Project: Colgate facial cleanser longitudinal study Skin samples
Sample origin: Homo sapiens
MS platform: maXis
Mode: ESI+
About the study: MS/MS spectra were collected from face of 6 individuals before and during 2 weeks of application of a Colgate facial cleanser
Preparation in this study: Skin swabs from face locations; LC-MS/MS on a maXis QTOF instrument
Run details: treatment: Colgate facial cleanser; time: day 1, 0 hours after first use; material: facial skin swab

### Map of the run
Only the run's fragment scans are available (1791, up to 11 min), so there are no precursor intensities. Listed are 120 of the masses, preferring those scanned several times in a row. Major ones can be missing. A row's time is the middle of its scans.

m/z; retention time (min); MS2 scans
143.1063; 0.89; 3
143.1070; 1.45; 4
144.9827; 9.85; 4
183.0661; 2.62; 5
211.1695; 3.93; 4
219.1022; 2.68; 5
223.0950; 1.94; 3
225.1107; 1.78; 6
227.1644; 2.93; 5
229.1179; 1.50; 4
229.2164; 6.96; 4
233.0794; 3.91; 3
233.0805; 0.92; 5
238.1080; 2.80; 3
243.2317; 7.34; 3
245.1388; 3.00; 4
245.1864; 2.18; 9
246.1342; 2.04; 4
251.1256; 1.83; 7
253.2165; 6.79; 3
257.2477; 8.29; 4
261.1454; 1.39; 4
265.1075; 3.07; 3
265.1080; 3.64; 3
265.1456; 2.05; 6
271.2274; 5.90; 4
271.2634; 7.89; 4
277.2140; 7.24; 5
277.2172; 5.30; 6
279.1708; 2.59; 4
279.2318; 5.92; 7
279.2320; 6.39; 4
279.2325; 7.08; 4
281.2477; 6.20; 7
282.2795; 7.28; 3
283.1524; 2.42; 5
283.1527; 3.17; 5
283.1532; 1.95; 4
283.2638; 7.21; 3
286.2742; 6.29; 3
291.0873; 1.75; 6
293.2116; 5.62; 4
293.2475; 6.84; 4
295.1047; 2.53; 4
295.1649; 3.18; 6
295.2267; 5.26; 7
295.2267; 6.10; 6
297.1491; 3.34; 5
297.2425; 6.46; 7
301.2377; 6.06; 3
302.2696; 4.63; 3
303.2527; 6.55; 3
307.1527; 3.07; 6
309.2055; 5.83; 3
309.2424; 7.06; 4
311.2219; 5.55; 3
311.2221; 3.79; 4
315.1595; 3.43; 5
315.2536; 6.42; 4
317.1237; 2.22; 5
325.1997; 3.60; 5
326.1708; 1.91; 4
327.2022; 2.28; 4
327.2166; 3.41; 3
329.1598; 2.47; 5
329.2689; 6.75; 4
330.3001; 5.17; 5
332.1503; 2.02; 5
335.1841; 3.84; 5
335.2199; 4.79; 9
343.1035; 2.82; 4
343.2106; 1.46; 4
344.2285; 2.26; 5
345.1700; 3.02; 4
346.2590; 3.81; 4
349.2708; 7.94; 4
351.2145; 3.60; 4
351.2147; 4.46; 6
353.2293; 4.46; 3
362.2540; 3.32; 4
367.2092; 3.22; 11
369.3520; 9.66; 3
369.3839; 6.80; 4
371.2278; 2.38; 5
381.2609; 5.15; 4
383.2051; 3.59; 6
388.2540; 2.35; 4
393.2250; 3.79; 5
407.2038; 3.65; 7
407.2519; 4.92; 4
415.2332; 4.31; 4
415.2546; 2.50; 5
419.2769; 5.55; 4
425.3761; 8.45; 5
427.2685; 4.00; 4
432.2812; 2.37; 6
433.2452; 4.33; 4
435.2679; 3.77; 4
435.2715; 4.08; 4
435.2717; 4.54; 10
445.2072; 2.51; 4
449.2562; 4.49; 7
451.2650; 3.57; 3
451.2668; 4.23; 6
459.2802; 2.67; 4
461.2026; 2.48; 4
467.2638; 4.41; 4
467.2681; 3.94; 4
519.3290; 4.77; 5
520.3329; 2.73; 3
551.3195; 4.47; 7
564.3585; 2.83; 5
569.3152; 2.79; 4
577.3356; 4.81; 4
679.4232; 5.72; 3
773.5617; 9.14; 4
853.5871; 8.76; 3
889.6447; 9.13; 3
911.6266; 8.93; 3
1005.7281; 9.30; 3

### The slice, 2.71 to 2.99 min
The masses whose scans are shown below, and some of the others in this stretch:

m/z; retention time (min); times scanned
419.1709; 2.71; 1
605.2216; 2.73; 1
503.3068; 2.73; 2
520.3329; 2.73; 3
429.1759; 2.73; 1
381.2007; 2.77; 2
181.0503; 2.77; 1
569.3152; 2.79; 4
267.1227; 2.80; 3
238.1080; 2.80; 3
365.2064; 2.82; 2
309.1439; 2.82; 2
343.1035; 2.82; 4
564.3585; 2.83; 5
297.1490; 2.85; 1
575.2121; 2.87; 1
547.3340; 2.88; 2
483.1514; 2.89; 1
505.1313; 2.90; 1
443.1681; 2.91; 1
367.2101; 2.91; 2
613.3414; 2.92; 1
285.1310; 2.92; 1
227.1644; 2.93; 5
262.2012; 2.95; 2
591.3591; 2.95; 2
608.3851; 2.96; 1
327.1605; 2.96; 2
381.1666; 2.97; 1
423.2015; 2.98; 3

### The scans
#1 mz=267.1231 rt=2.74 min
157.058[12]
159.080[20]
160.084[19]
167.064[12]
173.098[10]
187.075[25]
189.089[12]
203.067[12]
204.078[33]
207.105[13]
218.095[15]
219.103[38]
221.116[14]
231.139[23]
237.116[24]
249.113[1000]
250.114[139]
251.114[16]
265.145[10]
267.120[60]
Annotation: Ion formula C14H19O5+; adduct and structure open. May be an in-source fragment. Confidence 0.91.
Assigned peaks:
- 249.113 = C14H17O4+ (loss of H2O)
- 267.120 = C14H19O5+ (precursor)

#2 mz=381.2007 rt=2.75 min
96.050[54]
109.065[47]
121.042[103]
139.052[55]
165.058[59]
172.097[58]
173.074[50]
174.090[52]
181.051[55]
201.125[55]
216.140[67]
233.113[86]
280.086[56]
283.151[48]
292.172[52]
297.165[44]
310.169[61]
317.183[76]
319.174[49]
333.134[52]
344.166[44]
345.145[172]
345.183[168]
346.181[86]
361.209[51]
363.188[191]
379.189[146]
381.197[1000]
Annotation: Precursor loses CH2O2 + H2O to 317.183. Formula: undetermined. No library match.

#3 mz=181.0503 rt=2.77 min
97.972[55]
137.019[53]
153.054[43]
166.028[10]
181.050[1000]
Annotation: Ion formula C9H9O4+; adduct and structure open. This scan alone may not settle the call.

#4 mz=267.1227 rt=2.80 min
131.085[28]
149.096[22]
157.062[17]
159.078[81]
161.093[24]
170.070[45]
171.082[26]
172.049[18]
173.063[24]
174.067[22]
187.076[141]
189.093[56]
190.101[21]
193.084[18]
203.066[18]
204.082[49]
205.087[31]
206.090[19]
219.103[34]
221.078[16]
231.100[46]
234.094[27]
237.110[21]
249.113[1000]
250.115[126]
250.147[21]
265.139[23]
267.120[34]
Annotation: Ion C14H19O5+, likely [M+H]+ of C14H18O5; structure open. Confidence 0.94.
Assigned peaks:
- 187.076 = C12H11O2+
- 231.100 = C14H15O3+ (loss of 2 H2O)
- 249.113 = C14H17O4+ (loss of H2O)
- 267.120 = C14H19O5+ (precursor)

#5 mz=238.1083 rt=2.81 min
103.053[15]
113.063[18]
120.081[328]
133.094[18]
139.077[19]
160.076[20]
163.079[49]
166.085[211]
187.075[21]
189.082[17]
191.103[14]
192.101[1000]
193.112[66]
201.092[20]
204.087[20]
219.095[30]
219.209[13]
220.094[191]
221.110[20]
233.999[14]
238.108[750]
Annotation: Tentatively N-lactoyl-phenylalanine, CC(O)C(=O)NC(Cc1ccccc1)C(=O)O (C12H15NO4, [M+H]+). Confidence 0.60. Class: Carboxylic acids and derivatives.
Assigned peaks:
- 120.081 = C8H10N+
- 166.085 = C9H12NO2+ (loss of C3H4O2)
- 192.101 = C11H14NO2+ (loss of CH2O2)
- 238.108 = C12H16NO4+ (precursor)
Candidates for C12H15NO4 [M+H]+, with the chance of each:
- 60% N-lactoyl-phenylalanine, CC(O)C(=O)NC(Cc1ccccc1)C(=O)O
- 7% 3-hydroxypropionyl phenylalanine, O=C(CCO)NC(Cc1ccccc1)C(=O)O
- 33% other

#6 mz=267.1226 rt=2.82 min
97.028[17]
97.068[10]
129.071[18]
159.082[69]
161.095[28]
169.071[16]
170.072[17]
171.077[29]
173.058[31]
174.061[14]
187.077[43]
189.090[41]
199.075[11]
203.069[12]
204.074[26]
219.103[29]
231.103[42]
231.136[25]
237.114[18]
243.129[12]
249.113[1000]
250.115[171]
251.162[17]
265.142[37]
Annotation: Best ion formula, uncertain: C14H19O5+. This scan alone may not settle the call. Confidence 0.76.
Assigned peaks:
- 189.090 = C12H13O2+ (loss of C2H6O3)
- 249.113 = C14H17O4+ (loss of H2O)

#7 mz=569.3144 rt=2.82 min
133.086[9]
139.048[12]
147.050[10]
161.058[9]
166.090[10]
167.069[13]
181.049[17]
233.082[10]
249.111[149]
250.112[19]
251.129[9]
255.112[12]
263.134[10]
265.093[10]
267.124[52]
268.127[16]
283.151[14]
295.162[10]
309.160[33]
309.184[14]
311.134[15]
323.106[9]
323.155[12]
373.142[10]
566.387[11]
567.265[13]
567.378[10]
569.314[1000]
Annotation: Likely dodecaethylene glycol, OCCOCCOCCOCCOCCOCCOCCOCCOCCOCCOCCOCCO (C24H50O13, [M+Na]+). Another ion of the same compound would help confirm this. Confidence 0.77.
Assigned peaks:
- 133.086 = C6H13O3+ from *CCOCCOCCO
- 181.049 = C9H9O4+
- 233.082 = C13H13O4+
- 251.129 = C14H19O4+
- 265.093 = C10H17O8+
- 267.124 = C14H19O5+
- 311.134 = C12H23O9+
- 569.314 = C24H50NaO13+ (precursor)

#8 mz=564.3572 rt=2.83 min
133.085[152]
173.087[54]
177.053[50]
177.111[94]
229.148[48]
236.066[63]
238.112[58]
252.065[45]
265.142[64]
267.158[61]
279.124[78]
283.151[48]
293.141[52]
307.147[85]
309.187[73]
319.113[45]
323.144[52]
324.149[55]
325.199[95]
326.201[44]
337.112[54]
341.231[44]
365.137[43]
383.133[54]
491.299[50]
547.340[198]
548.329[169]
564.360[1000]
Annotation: Comes out with scan 7, and the two masses fit one molecule, C24H50O13, as [M+Na]+ there and [M+NH4]+ here. That would make the ion C24H54NO13+.

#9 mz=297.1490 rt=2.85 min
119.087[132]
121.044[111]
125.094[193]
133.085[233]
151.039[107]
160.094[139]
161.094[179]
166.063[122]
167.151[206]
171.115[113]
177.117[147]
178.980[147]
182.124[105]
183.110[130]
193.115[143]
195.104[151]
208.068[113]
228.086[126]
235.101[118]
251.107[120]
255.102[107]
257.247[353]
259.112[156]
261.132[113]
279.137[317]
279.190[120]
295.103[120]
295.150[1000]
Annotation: Best ion formula, uncertain: C19H21O3+. This scan alone may not settle the call. Much of the strong signal is not assigned to this ion.

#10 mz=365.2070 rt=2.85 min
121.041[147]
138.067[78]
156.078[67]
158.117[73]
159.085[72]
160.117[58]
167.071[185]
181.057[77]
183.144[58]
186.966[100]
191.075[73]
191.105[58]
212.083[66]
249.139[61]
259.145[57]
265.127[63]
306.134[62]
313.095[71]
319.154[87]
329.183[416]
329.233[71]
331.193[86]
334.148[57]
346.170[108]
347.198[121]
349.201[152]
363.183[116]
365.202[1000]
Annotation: Precursor loses H2O to 347.198, C3H9N to 306.134. Formula: undetermined. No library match.

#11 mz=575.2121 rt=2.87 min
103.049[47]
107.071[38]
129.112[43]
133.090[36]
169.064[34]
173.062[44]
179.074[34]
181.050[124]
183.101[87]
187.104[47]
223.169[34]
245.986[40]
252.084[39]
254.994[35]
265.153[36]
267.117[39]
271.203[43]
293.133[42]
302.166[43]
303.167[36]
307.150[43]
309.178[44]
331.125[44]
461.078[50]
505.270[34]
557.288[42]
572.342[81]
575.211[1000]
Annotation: Best ion formula, uncertain: C27H36NaO12+. This scan alone may not settle the call.

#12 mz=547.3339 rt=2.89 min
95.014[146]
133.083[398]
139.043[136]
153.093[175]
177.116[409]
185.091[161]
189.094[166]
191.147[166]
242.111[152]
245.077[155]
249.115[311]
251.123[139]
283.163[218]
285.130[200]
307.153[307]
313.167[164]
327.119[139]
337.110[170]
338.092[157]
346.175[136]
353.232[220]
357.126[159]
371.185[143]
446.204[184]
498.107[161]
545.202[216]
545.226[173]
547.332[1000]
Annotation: Best ion formula, uncertain: C24H51O13+. This scan alone may not settle the call. Much of the strong signal is not assigned to this ion.

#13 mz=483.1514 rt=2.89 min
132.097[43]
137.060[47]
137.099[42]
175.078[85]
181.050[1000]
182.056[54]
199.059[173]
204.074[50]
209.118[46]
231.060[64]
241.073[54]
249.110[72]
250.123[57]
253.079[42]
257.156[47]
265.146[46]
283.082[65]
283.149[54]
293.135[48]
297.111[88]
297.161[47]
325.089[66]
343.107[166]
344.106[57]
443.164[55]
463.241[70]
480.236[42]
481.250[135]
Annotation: Ion C22H27O12+, likely [M+H]+ of C22H26O12; structure open. Confidence 0.85. Class: Tannins. This scan alone may not settle the call.
Assigned peaks:
- 137.060 = C8H9O2+
- 181.050 = C9H9O4+
- 199.059 = C9H11O5+
- 209.118 = C12H17O3+
- 249.110 = C14H17O4+
- 283.082 = C13H15O7+
- 297.111 = C18H17O4+
- 325.089 = C15H17O8+
Candidates for C22H26O12 [M+H]+, with the chance of each:
- 16% 4-Hydroxy-2-methoxyphenol 1-O-(6-O-syringoyl)glucoside, COc1cc(O)ccc1OC1OC(COC(=O)c2cc(OC)c(O)c(OC)c2)C(O)C(O)C1O
- 9% COc1cc(OC2OC(COC(=O)c3cc(OC)c(O)c(OC)c3)C(O)C(O)C2O)ccc1O
- 75% other

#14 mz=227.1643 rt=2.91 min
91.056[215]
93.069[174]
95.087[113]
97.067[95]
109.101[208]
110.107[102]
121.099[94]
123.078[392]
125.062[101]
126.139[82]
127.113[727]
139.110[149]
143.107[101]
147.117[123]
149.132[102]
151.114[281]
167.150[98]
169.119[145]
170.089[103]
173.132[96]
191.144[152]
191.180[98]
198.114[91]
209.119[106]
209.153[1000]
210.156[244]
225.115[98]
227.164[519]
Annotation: Ion formula C13H23O3+; adduct and structure open. Confidence 0.99.
Assigned peaks:
- 93.069 = C7H9+
- 109.101 = C8H13+
- 127.113 = C8H15O+
- 139.110 = C9H15O+ (loss of C4H8O2)
- 143.107 = C8H15O2+ (loss of C5H8O)
- 147.117 = C11H15+
- 149.132 = C11H17+ (loss of C2H6O3)
- 173.132 = C13H17+ (loss of 3 H2O)
- 191.144 = C13H19O+ (loss of 2 H2O)
- 209.153 = C13H21O2+ (loss of H2O)
- 227.164 = C13H23O3+ (precursor)

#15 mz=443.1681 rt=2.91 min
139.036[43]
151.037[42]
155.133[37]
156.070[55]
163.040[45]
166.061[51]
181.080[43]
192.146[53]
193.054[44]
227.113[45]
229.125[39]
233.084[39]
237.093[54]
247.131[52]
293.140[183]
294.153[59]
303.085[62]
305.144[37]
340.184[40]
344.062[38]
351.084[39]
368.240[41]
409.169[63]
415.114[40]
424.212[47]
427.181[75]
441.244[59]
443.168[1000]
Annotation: Best ion formula, uncertain: C22H28NaO8+. This scan alone may not settle the call.

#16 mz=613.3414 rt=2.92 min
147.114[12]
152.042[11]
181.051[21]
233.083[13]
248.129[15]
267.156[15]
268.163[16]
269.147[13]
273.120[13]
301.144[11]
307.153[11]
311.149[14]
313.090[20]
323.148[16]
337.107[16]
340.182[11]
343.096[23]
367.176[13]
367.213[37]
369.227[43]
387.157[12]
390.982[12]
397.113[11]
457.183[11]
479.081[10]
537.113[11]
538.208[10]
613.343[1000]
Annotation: Ion formula C26H54NaO14+; adduct and structure open. Another ion of the same compound would help confirm this.

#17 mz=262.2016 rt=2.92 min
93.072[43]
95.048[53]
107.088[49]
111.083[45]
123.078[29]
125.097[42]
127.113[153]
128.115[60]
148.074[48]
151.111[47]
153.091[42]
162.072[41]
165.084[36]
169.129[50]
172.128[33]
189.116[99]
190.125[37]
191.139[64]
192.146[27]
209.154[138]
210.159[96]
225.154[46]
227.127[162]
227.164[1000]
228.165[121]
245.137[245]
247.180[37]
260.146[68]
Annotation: Best ion formula, uncertain: C13H28NO4+. Confidence 0.60.
Assigned peaks:
- 125.097 = C8H13O+
- 127.113 = C8H15O+
- 151.111 = C10H15O+
- 209.154 = C13H21O2+ (loss of 2 H2O + NH3)
- 227.164 = C13H23O3+ (loss of H2O + NH3)

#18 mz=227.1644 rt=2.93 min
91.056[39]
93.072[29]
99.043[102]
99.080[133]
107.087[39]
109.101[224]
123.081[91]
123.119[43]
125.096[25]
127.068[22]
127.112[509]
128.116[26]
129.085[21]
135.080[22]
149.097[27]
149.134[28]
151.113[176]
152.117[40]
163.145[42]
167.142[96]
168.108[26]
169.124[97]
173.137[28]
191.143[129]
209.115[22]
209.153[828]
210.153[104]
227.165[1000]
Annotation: Ion formula C13H23O3+; adduct and structure open. Confidence 1.00.
Assigned peaks:
- 99.043 = C5H7O2+
- 99.080 = C6H11O+
- 109.101 = C8H13+
- 123.081 = C8H11O+
- 127.112 = C8H15O+
- 167.142 = C11H19O+ (loss of C2H4O2)
- 191.143 = C13H19O+ (loss of 2 H2O)
- 209.153 = C13H21O2+ (loss of H2O)
- 227.165 = C13H23O3+ (precursor)

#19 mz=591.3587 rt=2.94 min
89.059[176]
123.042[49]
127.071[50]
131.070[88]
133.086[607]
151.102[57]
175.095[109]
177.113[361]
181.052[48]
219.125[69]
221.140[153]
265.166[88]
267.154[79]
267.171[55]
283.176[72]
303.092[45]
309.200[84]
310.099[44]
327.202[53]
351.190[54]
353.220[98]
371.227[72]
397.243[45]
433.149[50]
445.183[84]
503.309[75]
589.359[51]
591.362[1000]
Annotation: Likely HO-PEG13-OH, OCCOCCOCCOCCOCCOCCOCCOCCOCCOCCOCCOCCOCCO (C26H54O14, [M+H]+). Confidence 0.83.
Assigned peaks:
- 89.059 = C4H9O2+ from *CCOCCO
- 131.070 = C6H11O3+
- 133.086 = C6H13O3+ from *CCOCCOCCO
- 175.095 = C8H15O4+
- 177.113 = C8H17O4+ from *CCOCCOCCOCCO
- 221.140 = C10H21O5+ from *CCOCCOCCOCCOCCO
- 265.166 = C12H25O6+ from *CCOCCOCCOCCOCCOCCO
- 283.176 = C12H27O7+ from *OCCOCCOCCOCCOCCOCCO
- 303.092 = C9H19O11+
- 327.202 = C14H31O8+ from *OCCOCCOCCOCCOCCOCCOCCO
- 371.227 = C16H35O9+ from *OCCOCCOCCOCCOCCOCCOCCOCCO
- 397.243 = C18H37O9+ from *CCOCCOCCOCCOCCOCCOCCOCCOCCO
- 503.309 = C22H47O12+ from *OCCOCCOCCOCCOCCOCCOCCOCCOCCOCCOCCO
Candidates for C26H54O14 [M+H]+, with the chance of each:
- 83% HO-PEG13-OH, OCCOCCOCCOCCOCCOCCOCCOCCOCCOCCOCCOCCOCCO
- 17% other

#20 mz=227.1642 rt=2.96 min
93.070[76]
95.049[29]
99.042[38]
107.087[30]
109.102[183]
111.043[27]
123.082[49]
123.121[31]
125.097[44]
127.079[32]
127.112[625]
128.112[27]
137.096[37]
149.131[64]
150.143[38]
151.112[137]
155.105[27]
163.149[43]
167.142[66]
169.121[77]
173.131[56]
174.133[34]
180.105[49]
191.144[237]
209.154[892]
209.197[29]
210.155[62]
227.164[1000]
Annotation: Ion formula C13H23O3+; adduct and structure open. Confidence 1.00.
Assigned peaks:
- 93.070 = C7H9+
- 109.102 = C8H13+
- 125.097 = C8H13O+
- 127.112 = C8H15O+
- 137.096 = C9H13O+ (loss of C4H10O2)
- 149.131 = C11H17+ (loss of C2H6O3)
- 151.112 = C10H15O+ (loss of C3H8O2)
- 163.149 = C12H19+ (loss of CH2O2 + H2O)
- 167.142 = C11H19O+ (loss of C2H4O2)
- 173.131 = C13H17+ (loss of 3 H2O)
- 191.144 = C13H19O+ (loss of 2 H2O)
- 209.154 = C13H21O2+ (loss of H2O)
- 227.164 = C13H23O3+ (precursor)

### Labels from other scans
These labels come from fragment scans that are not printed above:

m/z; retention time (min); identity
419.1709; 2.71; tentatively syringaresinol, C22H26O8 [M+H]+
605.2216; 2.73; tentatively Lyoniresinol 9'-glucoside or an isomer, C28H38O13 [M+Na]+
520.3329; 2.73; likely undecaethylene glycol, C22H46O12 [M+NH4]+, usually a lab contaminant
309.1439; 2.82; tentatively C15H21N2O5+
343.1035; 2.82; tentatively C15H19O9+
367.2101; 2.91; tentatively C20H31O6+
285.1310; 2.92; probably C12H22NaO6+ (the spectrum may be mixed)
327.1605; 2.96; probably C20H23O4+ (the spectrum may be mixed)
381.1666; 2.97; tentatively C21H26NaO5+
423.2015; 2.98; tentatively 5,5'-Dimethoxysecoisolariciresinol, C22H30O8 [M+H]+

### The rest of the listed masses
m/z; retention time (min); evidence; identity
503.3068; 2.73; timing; probably [M+H]+ of the molecule that gives 520.3329 (likely undecaethylene glycol), usually a lab contaminant
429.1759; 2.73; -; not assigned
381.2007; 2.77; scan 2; not assigned
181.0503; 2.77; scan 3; probably C9H9O4+
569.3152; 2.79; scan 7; likely dodecaethylene glycol, C24H50O13 [M+Na]+, usually a lab contaminant
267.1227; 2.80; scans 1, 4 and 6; probably C14H18O5 [M+H]+
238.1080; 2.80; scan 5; tentatively N-lactoyl-phenylalanine, C12H15NO4 [M+H]+
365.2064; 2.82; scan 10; not assigned
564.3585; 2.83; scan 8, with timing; probably [M+NH4]+ of the molecule that gives 569.3152 (likely dodecaethylene glycol), usually a lab contaminant
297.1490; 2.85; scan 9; tentatively C19H21O3+ (the spectrum may be mixed)
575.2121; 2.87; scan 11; tentatively C27H36NaO12+
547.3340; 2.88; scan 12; tentatively C24H51O13+ (the spectrum may be mixed), in a PEG-type series, so probably a contaminant
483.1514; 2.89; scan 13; probably C22H26O12 [M+H]+
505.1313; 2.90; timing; probably [M+Na]+ of the molecule that gives 483.1514 (C22H26O12)
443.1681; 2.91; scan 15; tentatively C22H28NaO8+
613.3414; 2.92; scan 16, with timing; probably [M+Na]+ of the molecule that gives 591.3591 (likely HO-PEG13-OH), usually a lab contaminant
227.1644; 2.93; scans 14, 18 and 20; C13H23O3+
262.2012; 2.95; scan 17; tentatively C13H28NO4+
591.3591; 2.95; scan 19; likely HO-PEG13-OH, C26H54O14 [M+H]+, usually a lab contaminant
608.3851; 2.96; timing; probably [M+NH4]+ of the molecule that gives 591.3591 (likely HO-PEG13-OH), usually a lab contaminant

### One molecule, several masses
- At 2.73 min, 2 masses probably come from one molecule, likely undecaethylene glycol (C22H46O12), usually a lab contaminant: 520.3329 [M+NH4]+ and 503.3068 [M+H]+.
- At 2.79 min, 2 masses probably come from one molecule, likely dodecaethylene glycol (C24H50O13), usually a lab contaminant: 569.3152 [M+Na]+ and 564.3585 [M+NH4]+.
- At 2.89 min, 2 masses probably come from one molecule, C22H26O12: 483.1514 [M+H]+ and 505.1313 [M+Na]+.
- At 2.95 min, 3 masses probably come from one molecule, likely HO-PEG13-OH (C26H54O14), usually a lab contaminant: 591.3591 [M+H]+, 613.3414 [M+Na]+ and 608.3851 [M+NH4]+.